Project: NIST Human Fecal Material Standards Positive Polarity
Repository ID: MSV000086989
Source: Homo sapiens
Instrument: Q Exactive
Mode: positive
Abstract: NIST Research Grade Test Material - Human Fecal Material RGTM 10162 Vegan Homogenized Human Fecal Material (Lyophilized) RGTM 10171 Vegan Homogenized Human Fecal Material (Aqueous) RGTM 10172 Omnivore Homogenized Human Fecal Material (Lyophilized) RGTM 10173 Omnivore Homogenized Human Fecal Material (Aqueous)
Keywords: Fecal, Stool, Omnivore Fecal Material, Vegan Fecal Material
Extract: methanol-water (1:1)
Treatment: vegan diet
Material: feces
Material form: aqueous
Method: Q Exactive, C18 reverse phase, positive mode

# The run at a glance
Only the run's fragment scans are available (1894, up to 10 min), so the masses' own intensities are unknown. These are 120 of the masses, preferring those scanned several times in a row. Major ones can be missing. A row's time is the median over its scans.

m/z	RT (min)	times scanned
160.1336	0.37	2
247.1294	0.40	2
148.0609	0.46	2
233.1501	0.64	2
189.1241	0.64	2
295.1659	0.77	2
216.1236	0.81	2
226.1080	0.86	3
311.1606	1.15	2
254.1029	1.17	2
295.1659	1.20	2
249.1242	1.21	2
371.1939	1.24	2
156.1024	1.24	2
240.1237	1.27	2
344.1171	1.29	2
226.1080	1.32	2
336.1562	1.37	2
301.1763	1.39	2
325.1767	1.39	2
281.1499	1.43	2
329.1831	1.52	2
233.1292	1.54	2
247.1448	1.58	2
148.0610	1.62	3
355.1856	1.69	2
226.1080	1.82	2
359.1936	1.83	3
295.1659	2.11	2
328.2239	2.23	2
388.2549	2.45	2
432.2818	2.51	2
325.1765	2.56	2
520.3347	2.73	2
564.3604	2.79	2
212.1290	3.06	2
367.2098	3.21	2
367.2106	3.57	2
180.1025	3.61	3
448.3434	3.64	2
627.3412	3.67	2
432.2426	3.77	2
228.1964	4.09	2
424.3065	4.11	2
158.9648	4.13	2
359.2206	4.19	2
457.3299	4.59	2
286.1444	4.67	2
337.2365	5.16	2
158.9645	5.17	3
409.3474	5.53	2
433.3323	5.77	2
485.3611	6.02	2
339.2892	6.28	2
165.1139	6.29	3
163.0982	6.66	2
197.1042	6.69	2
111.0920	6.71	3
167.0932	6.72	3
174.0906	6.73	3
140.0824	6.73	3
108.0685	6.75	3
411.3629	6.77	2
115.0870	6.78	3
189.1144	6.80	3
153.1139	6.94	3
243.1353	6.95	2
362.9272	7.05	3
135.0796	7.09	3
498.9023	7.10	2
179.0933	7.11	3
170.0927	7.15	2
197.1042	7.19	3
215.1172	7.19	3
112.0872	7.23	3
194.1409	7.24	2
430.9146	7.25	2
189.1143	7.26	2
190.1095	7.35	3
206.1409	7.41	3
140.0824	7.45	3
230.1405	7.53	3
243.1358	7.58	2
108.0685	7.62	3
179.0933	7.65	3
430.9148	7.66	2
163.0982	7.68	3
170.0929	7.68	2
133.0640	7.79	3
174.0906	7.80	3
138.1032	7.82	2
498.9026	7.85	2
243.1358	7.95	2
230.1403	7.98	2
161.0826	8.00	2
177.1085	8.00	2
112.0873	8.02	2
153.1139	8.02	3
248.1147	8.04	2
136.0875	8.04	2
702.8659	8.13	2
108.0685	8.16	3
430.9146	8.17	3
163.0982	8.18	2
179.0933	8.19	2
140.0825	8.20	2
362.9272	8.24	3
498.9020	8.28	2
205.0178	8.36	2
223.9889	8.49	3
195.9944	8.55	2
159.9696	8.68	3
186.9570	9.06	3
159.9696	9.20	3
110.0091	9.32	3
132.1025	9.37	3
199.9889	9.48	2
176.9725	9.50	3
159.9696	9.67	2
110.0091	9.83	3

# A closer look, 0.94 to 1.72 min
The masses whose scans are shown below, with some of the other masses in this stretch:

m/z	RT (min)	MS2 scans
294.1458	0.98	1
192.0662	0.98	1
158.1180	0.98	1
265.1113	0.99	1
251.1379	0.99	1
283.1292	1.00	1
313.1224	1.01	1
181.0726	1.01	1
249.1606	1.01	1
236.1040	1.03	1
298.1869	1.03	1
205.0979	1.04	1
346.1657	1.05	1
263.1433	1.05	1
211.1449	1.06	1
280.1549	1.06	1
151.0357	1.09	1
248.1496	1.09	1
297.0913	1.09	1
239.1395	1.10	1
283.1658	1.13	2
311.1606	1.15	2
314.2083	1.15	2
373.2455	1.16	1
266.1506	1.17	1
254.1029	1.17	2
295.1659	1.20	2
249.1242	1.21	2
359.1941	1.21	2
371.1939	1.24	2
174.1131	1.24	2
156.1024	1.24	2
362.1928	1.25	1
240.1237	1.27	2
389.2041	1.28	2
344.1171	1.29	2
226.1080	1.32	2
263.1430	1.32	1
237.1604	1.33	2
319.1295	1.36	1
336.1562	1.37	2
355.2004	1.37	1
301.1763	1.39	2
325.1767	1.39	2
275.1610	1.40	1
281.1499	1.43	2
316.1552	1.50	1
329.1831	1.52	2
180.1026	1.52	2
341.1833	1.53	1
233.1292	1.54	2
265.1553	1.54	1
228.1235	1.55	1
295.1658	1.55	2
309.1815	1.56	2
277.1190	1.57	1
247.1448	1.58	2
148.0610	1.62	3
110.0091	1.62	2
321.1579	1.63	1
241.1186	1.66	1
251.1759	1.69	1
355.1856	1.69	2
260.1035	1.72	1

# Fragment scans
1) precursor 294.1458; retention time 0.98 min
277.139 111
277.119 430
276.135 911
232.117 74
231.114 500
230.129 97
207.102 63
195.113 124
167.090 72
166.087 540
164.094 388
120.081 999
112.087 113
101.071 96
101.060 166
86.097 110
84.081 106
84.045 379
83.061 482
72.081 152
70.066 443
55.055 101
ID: [M+H]+ of C14H19N3O4; a weak lead is Gln-Phe, NC(=O)CCC(N)C(=O)NC(Cc1ccccc1)C(=O)O or something close to it. (p = 0.66). Likely class: Carboxylic acids and derivatives.
Peaks:
277.119: C14H17N2O4+ (loss of NH3)
276.135: C14H18N3O3+ (loss of H2O)
231.114: C13H15N2O2+ (loss of CH5NO2)
230.129: C13H16N3O+ (loss of CH2O2 + H2O)
207.102: C12H15O3+ (loss of C2H5N3O)
195.113: C10H15N2O2+ (loss of C4H5NO2)
166.087: C9H12NO2+
120.081: C8H10N+
112.087: C5H10N3+
101.071: C4H9N2O+
101.060: C5H9O2+
86.097: C5H12N+
84.081: C5H10N+
84.045: C4H6NO+
83.061: C4H7N2+
72.081: C4H10N+
70.066: C4H8N+
55.055: C4H7+

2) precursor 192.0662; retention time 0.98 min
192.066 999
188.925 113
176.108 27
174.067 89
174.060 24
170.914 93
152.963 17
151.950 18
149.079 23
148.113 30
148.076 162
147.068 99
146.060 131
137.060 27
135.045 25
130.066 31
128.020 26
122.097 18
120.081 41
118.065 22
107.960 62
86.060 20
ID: Composition C10H10NO3+; not identified further. May be an in-source fragment.

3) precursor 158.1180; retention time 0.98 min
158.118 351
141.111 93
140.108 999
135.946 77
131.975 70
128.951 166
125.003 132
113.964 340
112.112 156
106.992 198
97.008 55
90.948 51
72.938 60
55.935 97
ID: Composition C8H16NO2+; not identified further. (p = 1.00).
Peaks:
158.118: C8H16NO2+ precursor
140.108: C8H14NO+ (loss of H2O)
112.112: C7H14N+ (loss of CH2O2)

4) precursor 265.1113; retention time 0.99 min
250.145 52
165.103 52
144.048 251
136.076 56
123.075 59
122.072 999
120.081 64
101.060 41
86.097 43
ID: Composition C12H17N4OS+; not identified further. (p = 1.00). Likely class: Diazines.
Peaks:
165.103: C9H13N2O+
144.048: C6H10NOS+
136.076: C8H10NO+
122.072: C6H8N3+
120.081: C8H10N+
86.097: C5H12N+

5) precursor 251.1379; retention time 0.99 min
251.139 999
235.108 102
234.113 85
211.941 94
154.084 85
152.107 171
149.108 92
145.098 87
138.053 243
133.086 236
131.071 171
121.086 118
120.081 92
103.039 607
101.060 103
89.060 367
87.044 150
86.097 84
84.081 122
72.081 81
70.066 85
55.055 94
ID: Ion C11H20N2NaO3+, likely [M+Na]+ of C11H20N2O3; structure open. A better scan would help confirm this. (p = 0.86).
Ranked candidates for C11H20N2O3 [M+Na]+:
Leucylproline, CC(C)CC(N)C(=O)N1CCCC1C(=O)O (0.12)
Pro-ile, CCC(C)C(NC(=O)C1CCCN1)C(=O)O (0.04)
H-Ile-Pro-OH, CCC(C)C(N)C(=O)N1CCCC1C(=O)O (0.04)
not listed (0.80)
Peaks:
251.139: C11H20N2NaO3+ precursor
154.084: C6H13NNaO2+ (loss of C5H7NO)
152.107: C9H14NO+ (loss of C2H6NNaO2)
149.108: C9H13N2+
145.098: C6H13N2O2+
138.053: C5H9NNaO2+
131.071: C6H11O3+
121.086: C5H13O3+
120.081: C8H10N+
103.039: C4H7O3+
101.060: C5H9O2+
87.044: C4H7O2+
86.097: C5H12N+
84.081: C5H10N+
72.081: C4H10N+
70.066: C4H8N+
55.055: C4H7+

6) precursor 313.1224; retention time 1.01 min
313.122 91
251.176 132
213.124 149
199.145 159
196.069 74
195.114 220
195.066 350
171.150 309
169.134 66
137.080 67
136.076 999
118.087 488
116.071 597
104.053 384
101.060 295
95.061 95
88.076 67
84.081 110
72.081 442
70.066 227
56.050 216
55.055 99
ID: [M+H]+ of C14H20N2O4S; probably Methionyl-tyrosine, CSCCC(N)C(=O)NC(Cc1ccc(O)cc1)C(=O)O or a near isomer. (p = 0.71). Likely class: Carboxylic acids and derivatives. A better scan would help confirm this.
Peaks:
313.122: C14H21N2O4S+ precursor
213.124: C10H17N2O3+ (loss of C4H4OS)
199.145: C10H19N2O2+
195.114: C10H15N2O2+
195.066: C10H11O4+
169.134: C9H17N2O+
136.076: C8H10NO+
118.087: C5H12NO2+
116.071: C5H10NO2+
104.053: C4H10NS+
101.060: C5H9O2+
95.061: C5H7N2+
88.076: C4H10NO+
84.081: C5H10N+
72.081: C4H10N+
70.066: C4H8N+
56.050: C3H6N+
55.055: C4H7+

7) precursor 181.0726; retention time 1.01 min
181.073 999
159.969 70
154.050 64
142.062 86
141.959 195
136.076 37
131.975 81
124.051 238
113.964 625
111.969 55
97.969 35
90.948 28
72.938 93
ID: Composition C7H9N4O2+; not identified further.

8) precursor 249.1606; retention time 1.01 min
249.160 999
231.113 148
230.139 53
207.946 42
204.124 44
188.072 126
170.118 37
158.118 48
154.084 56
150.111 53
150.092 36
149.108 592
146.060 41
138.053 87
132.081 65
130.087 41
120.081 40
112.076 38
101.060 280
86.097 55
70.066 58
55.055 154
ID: By mass alone: 170.118 C9H16NO2+, 150.092 C9H12NO+, 149.108 C9H13N2+, 132.081 C9H10N+, 130.087 C6H12NO2+, 120.081 C8H10N+, 112.076 C6H10NO+, 101.060 C5H9O2+, 86.097 C5H12N+, 70.066 C4H8N+, 55.055 C4H7+. Candidate ion formulas, none certain: C14H21N2O2+, score 0.21.

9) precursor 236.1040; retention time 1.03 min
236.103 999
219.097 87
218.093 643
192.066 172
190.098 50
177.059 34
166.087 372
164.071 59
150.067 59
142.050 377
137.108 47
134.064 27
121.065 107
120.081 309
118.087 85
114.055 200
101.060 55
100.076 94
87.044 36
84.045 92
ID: Ion C11H14N3O3+, likely [M+H]+ of C11H13N3O3; structure open. (p = 0.73).
Ranked candidates for C11H13N3O3 [M+H]+:
4-[(2-oxo-1,3-dihydrobenzimidazol-5-yl)amino]butanoic acid, O=C(O)CCCNc1ccc2[nH]c(=O)[nH]c2c1 (0.17)
not listed (0.83)
Peaks:
236.103: C11H14N3O3+ precursor
218.093: C11H12N3O2+ (loss of H2O)
192.066: C10H10NO3+ (loss of CH4N2)
190.098: C10H12N3O+ (loss of CH2O2)
166.087: C9H12NO2+ (loss of C2H2N2O)
164.071: C9H10NO2+ (loss of C2H4N2O)
150.067: C7H8N3O+ (loss of C4H6O2)
142.050: C6H8NO3+ (loss of C5H6N2)
137.108: C8H13N2+ (loss of C3HNO3)
121.065: C8H9O+
120.081: C8H10N+
114.055: C5H8NO2+
101.060: C5H9O2+
100.076: C5H10NO+
87.044: C4H7O2+
84.045: C4H6NO+

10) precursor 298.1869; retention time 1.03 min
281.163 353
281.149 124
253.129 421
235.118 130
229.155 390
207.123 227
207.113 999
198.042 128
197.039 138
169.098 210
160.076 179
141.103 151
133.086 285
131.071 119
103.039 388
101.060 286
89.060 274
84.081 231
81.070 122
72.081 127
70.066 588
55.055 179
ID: Precursor loses C2H7N to 253.129, C3H9NO2 to 207.123. By mass alone: 169.098 C8H13N2O2+, 141.103 C7H13N2O+, 133.086 C6H13O3+, 89.060 C4H9O2+, 84.081 C5H10N+, 81.070 C6H9+, 72.081 C4H10N+, 70.066 C4H8N+, 55.055 C4H7+. Often a marker: 133.086 (polyethylene glycol unit), 89.060 (polyethylene glycol unit), 84.081 (lysine or pipecolate immonium); isomers are possible.

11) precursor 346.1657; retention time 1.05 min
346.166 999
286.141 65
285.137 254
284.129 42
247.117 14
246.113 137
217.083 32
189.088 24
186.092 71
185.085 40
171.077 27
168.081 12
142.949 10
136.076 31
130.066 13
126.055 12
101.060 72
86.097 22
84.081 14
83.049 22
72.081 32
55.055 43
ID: Candidate ion formulas, none certain: C19H24NO5+, score 0.73. If C19H24NO5+: fragments: 284.129 C17H18NO3+, 246.113 C14H16NO3+, 186.092 C12H12NO+, 168.081 C12H10N+, 136.076 C8H10NO+, 130.066 C9H8N+, 126.055 C6H8NO2+, 101.060 C5H9O2+, 86.097 C5H12N+, 84.081 C5H10N+, 83.049 C5H7O+, 72.081 C4H10N+, 55.055 C4H7+.

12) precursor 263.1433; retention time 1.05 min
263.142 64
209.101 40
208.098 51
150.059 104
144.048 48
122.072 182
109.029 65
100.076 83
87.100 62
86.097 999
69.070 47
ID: Composition C11H23N2O3S+; not identified further. (p = 1.00). Likely class: Carboxylic acids and derivatives.
Peaks:
263.142: C11H23N2O3S+ precursor
150.059: C5H12NO2S+
144.048: C6H10NOS+
109.029: C6H5O2+
100.076: C5H10NO+
86.097: C5H12N+
69.070: C5H9+

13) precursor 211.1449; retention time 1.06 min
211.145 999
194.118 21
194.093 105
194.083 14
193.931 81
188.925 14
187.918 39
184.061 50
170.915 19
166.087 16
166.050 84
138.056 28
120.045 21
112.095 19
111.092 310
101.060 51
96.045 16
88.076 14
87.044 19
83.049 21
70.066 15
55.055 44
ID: Ion formula probably C11H19N2O2+. (p = 0.50).
Peaks:
211.145: C11H19N2O2+ precursor
194.118: C11H16NO2+ (loss of NH3)
166.087: C9H12NO2+ (loss of C2H7N)
138.056: C7H8NO2+ (loss of C4H11N)
111.092: C6H11N2+
101.060: C5H9O2+
96.045: C5H6NO+
88.076: C4H10NO+
87.044: C4H7O2+
83.049: C5H7O+
70.066: C4H8N+
55.055: C4H7+

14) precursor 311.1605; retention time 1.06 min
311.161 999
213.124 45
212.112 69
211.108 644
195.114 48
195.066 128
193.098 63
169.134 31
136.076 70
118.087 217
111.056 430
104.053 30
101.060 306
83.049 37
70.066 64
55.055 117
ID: Candidate ion formulas, none certain: C15H23N2O5+, score 0.89. The first would be C15H22N2O5 as [M+H]+. If C15H23N2O5+: fragments: 213.124 C10H17N2O3+, 211.108 C10H15N2O3+, 195.114 C10H15N2O2+, 195.066 C10H11O4+, 193.098 C10H13N2O2+, 169.134 C9H17N2O+, 136.076 C8H10NO+, 118.087 C5H12NO2+, 111.056 C5H7N2O+, 101.060 C5H9O2+, 83.049 C5H7O+, 70.066 C4H8N+, 55.055 C4H7+.

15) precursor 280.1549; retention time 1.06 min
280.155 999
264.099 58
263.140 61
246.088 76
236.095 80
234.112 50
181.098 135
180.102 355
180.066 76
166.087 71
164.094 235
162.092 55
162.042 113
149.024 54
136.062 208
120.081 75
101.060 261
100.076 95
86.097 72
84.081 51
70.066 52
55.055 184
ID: Ion formula probably C15H22NO4+. A better scan would help confirm this. (p = 0.69).
Peaks:
280.155: C15H22NO4+ precursor
234.112: C13H16NO3+ (loss of C2H6O)
180.102: C10H14NO2+
180.066: C9H10NO3+
166.087: C9H12NO2+
162.092: C10H12NO+
149.024: C8H5O3+
120.081: C8H10N+
101.060: C5H9O2+
100.076: C5H10NO+
86.097: C5H12N+
84.081: C5H10N+
70.066: C4H8N+
55.055: C4H7+

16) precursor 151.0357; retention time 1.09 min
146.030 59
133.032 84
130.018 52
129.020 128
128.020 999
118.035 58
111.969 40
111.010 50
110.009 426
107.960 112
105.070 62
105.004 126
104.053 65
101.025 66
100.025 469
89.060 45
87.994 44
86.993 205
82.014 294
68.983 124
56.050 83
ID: Likely magnesium adduct ion: MgC5H7N2O2+. (p = 0.79)

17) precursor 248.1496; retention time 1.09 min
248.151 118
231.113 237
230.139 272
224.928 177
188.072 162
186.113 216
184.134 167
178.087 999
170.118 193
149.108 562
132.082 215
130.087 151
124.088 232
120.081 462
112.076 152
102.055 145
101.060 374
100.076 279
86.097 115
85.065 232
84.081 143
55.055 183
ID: Ion formula probably C11H22NO5+. (p = 0.53).
Peaks:
248.151: C11H22NO5+ precursor
230.139: C11H20NO4+ (loss of H2O)
186.113: C9H16NO3+ (loss of C2H6O2)
184.134: C10H18NO2+ (loss of CH2O2 + H2O)
178.087: C10H12NO2+
170.118: C9H16NO2+ (loss of C2H6O3)
132.082: C9H10N+
130.087: C6H12NO2+
120.081: C8H10N+
112.076: C6H10NO+
102.055: C4H8NO2+
101.060: C5H9O2+
100.076: C5H10NO+
86.097: C5H12N+
85.065: C5H9O+
84.081: C5H10N+
55.055: C4H7+

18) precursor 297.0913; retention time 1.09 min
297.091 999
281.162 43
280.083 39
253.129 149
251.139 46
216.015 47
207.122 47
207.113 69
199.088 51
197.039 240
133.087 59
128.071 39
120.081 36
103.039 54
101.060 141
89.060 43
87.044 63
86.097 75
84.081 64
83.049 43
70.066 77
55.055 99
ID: By mass alone: 133.087 C6H13O3+, 128.071 C6H10NO2+, 120.081 C8H10N+, 103.039 C4H7O3+, 101.060 C5H9O2+, 89.060 C4H9O2+, 87.044 C4H7O2+, 86.097 C5H12N+, 84.081 C5H10N+, 83.049 C5H7O+, 70.066 C4H8N+, 55.055 C4H7+. Often a marker: 133.087 (polyethylene glycol unit), 120.081 (phenylalanine immonium), 89.060 (polyethylene glycol unit); isomers are possible.

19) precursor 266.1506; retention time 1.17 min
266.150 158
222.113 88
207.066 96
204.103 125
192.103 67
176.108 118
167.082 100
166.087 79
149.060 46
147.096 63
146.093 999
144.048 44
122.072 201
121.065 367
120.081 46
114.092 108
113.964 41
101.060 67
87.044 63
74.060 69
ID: Ion formula probably C13H20N3O3+. (p = 0.71).
Peaks:
266.150: C13H20N3O3+ precursor
222.113: C12H16NO3+ (loss of CH4N2)
204.103: C12H14NO2+ (loss of CH6N2O)
192.103: C11H14NO2+ (loss of C2H6N2O)
176.108: C11H14NO+ (loss of C2H6N2O2)
167.082: C8H11N2O2+ (loss of C5H9NO)
166.087: C9H12NO2+
149.060: C9H9O2+
146.093: C5H12N3O2+
122.072: C6H8N3+
121.065: C8H9O+
120.081: C8H10N+
114.092: C6H12NO+
101.060: C5H9O2+
87.044: C4H7O2+
74.060: C3H8NO+

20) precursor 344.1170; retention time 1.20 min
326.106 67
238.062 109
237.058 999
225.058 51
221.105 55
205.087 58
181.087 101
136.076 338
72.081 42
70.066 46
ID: Ion C15H22NO6S+; neutral C15H21NO6S, RDBE 6; structure open.
Peaks:
326.106: C15H20NO5S+ (loss of H2O)
237.058: C12H13O3S+
225.058: C11H13O3S+
205.087: C12H13O3+
181.087: C10H13O3+
136.076: C8H10NO+
72.081: C4H10N+
70.066: C4H8N+

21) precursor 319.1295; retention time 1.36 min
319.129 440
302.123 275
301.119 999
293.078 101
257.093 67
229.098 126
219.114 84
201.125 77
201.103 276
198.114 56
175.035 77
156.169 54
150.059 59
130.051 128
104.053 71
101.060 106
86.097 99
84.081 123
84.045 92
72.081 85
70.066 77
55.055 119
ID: Ion formula probably C16H19N2O5+. (p = 0.56).
Peaks:
319.129: C16H19N2O5+ precursor
301.119: C16H17N2O4+ (loss of H2O)
257.093: C14H13N2O3+ (loss of C2H6O2)
229.098: C13H13N2O2+ (loss of C3H6O3)
219.114: C12H15N2O2+
201.103: C12H13N2O+
198.114: C10H16NO3+
175.035: C5H7N2O5+
130.051: C5H8NO3+
101.060: C5H9O2+
86.097: C5H12N+
84.081: C5H10N+
84.045: C4H6NO+
72.081: C4H10N+
70.066: C4H8N+
55.055: C4H7+

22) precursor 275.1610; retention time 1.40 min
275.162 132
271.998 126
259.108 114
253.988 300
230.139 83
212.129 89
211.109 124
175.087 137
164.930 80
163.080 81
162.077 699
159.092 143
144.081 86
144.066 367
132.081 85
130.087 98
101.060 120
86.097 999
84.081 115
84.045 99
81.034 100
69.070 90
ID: Ion C12H23N2O5+, likely [M+H]+ of C12H22N2O5; structure open. (p = 0.71). Likely class: Carboxylic acids and derivatives.
Peaks:
275.162: C12H23N2O5+ precursor
230.139: C11H20NO4+ (loss of CH3NO)
212.129: C11H18NO3+ (loss of CH5NO2)
211.109: C10H15N2O3+
175.087: C10H11N2O+
162.077: C6H12NO4+
159.092: C10H11N2+
144.081: C10H10N+
144.066: C6H10NO3+
132.081: C9H10N+
130.087: C6H12NO2+
101.060: C5H9O2+
86.097: C5H12N+
84.081: C5H10N+
84.045: C4H6NO+
81.034: C5H5O+
69.070: C5H9+

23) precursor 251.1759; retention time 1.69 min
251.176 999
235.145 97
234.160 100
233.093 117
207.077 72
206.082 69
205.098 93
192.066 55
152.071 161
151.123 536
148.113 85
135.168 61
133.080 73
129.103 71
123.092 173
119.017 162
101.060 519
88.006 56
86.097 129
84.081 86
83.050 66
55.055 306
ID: Composition C14H23N2O2+; not identified further. (p = 0.99).
Peaks:
251.176: C14H23N2O2+ precursor
235.145: C13H19N2O2+ (loss of CH4)
152.071: C8H10NO2+ (loss of C6H13N)
151.123: C9H15N2+
148.113: C10H14N+
129.103: C6H13N2O+
123.092: C7H11N2+
101.060: C5H9O2+
86.097: C5H12N+
84.081: C5H10N+
83.050: C5H7O+
55.055: C4H7+

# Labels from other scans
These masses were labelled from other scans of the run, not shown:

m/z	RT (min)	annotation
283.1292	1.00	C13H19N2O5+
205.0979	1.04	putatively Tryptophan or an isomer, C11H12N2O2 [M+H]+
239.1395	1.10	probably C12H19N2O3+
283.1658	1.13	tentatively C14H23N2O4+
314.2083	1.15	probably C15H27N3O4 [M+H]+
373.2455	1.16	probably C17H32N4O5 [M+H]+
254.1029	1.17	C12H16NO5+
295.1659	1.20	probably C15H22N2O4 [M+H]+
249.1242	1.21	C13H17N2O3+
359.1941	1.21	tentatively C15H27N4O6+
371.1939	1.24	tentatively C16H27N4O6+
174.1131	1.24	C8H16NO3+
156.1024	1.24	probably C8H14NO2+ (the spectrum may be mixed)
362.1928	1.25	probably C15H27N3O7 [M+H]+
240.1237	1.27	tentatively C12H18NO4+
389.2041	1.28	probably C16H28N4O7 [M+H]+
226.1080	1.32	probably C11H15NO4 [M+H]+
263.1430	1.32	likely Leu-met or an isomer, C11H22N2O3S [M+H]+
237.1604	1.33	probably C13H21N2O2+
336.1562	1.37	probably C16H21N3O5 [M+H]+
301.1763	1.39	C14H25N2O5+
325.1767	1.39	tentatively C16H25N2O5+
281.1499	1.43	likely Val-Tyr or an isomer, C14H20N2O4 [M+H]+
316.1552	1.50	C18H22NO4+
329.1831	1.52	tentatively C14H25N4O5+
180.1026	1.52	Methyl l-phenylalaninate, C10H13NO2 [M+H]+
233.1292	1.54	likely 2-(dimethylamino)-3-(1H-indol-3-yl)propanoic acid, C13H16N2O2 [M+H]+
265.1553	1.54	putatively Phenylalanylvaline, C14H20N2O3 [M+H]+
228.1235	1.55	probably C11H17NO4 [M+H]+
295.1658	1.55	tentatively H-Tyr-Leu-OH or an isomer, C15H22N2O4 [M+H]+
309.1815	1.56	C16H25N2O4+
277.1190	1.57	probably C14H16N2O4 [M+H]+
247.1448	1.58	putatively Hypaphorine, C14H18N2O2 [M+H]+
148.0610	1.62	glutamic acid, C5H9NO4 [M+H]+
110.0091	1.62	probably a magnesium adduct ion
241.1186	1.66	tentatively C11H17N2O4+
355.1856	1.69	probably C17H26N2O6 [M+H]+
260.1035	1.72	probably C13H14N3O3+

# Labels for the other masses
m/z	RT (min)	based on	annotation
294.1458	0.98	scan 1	tentatively Gln-Phe or an isomer, C14H19N3O4 [M+H]+
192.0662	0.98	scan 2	probably C10H10NO3+
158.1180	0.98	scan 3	C8H16NO2+
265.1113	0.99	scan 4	C12H17N4OS+
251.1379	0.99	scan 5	probably C11H20N2O3 [M+Na]+
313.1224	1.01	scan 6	likely Methionyl-tyrosine or an isomer, C14H20N2O4S [M+H]+
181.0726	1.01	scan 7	probably C7H9N4O2+
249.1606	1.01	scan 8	unlabelled
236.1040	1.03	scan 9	probably C11H13N3O3 [M+H]+
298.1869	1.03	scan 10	unlabelled
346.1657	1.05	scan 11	unlabelled
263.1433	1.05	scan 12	C11H23N2O3S+
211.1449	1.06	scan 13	tentatively C11H19N2O2+
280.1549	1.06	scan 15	tentatively C15H22NO4+
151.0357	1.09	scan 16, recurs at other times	probably a magnesium adduct ion (perhaps background, or a peak's tail)
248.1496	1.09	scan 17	tentatively C11H22NO5+
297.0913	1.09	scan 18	unlabelled
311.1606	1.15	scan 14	unlabelled
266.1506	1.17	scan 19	tentatively C13H20N3O3+
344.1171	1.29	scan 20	C15H22NO6S+
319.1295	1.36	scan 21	tentatively C16H19N2O5+
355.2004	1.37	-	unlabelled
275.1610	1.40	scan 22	probably C12H22N2O5 [M+H]+
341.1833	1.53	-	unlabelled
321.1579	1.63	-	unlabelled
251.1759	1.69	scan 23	C14H23N2O2+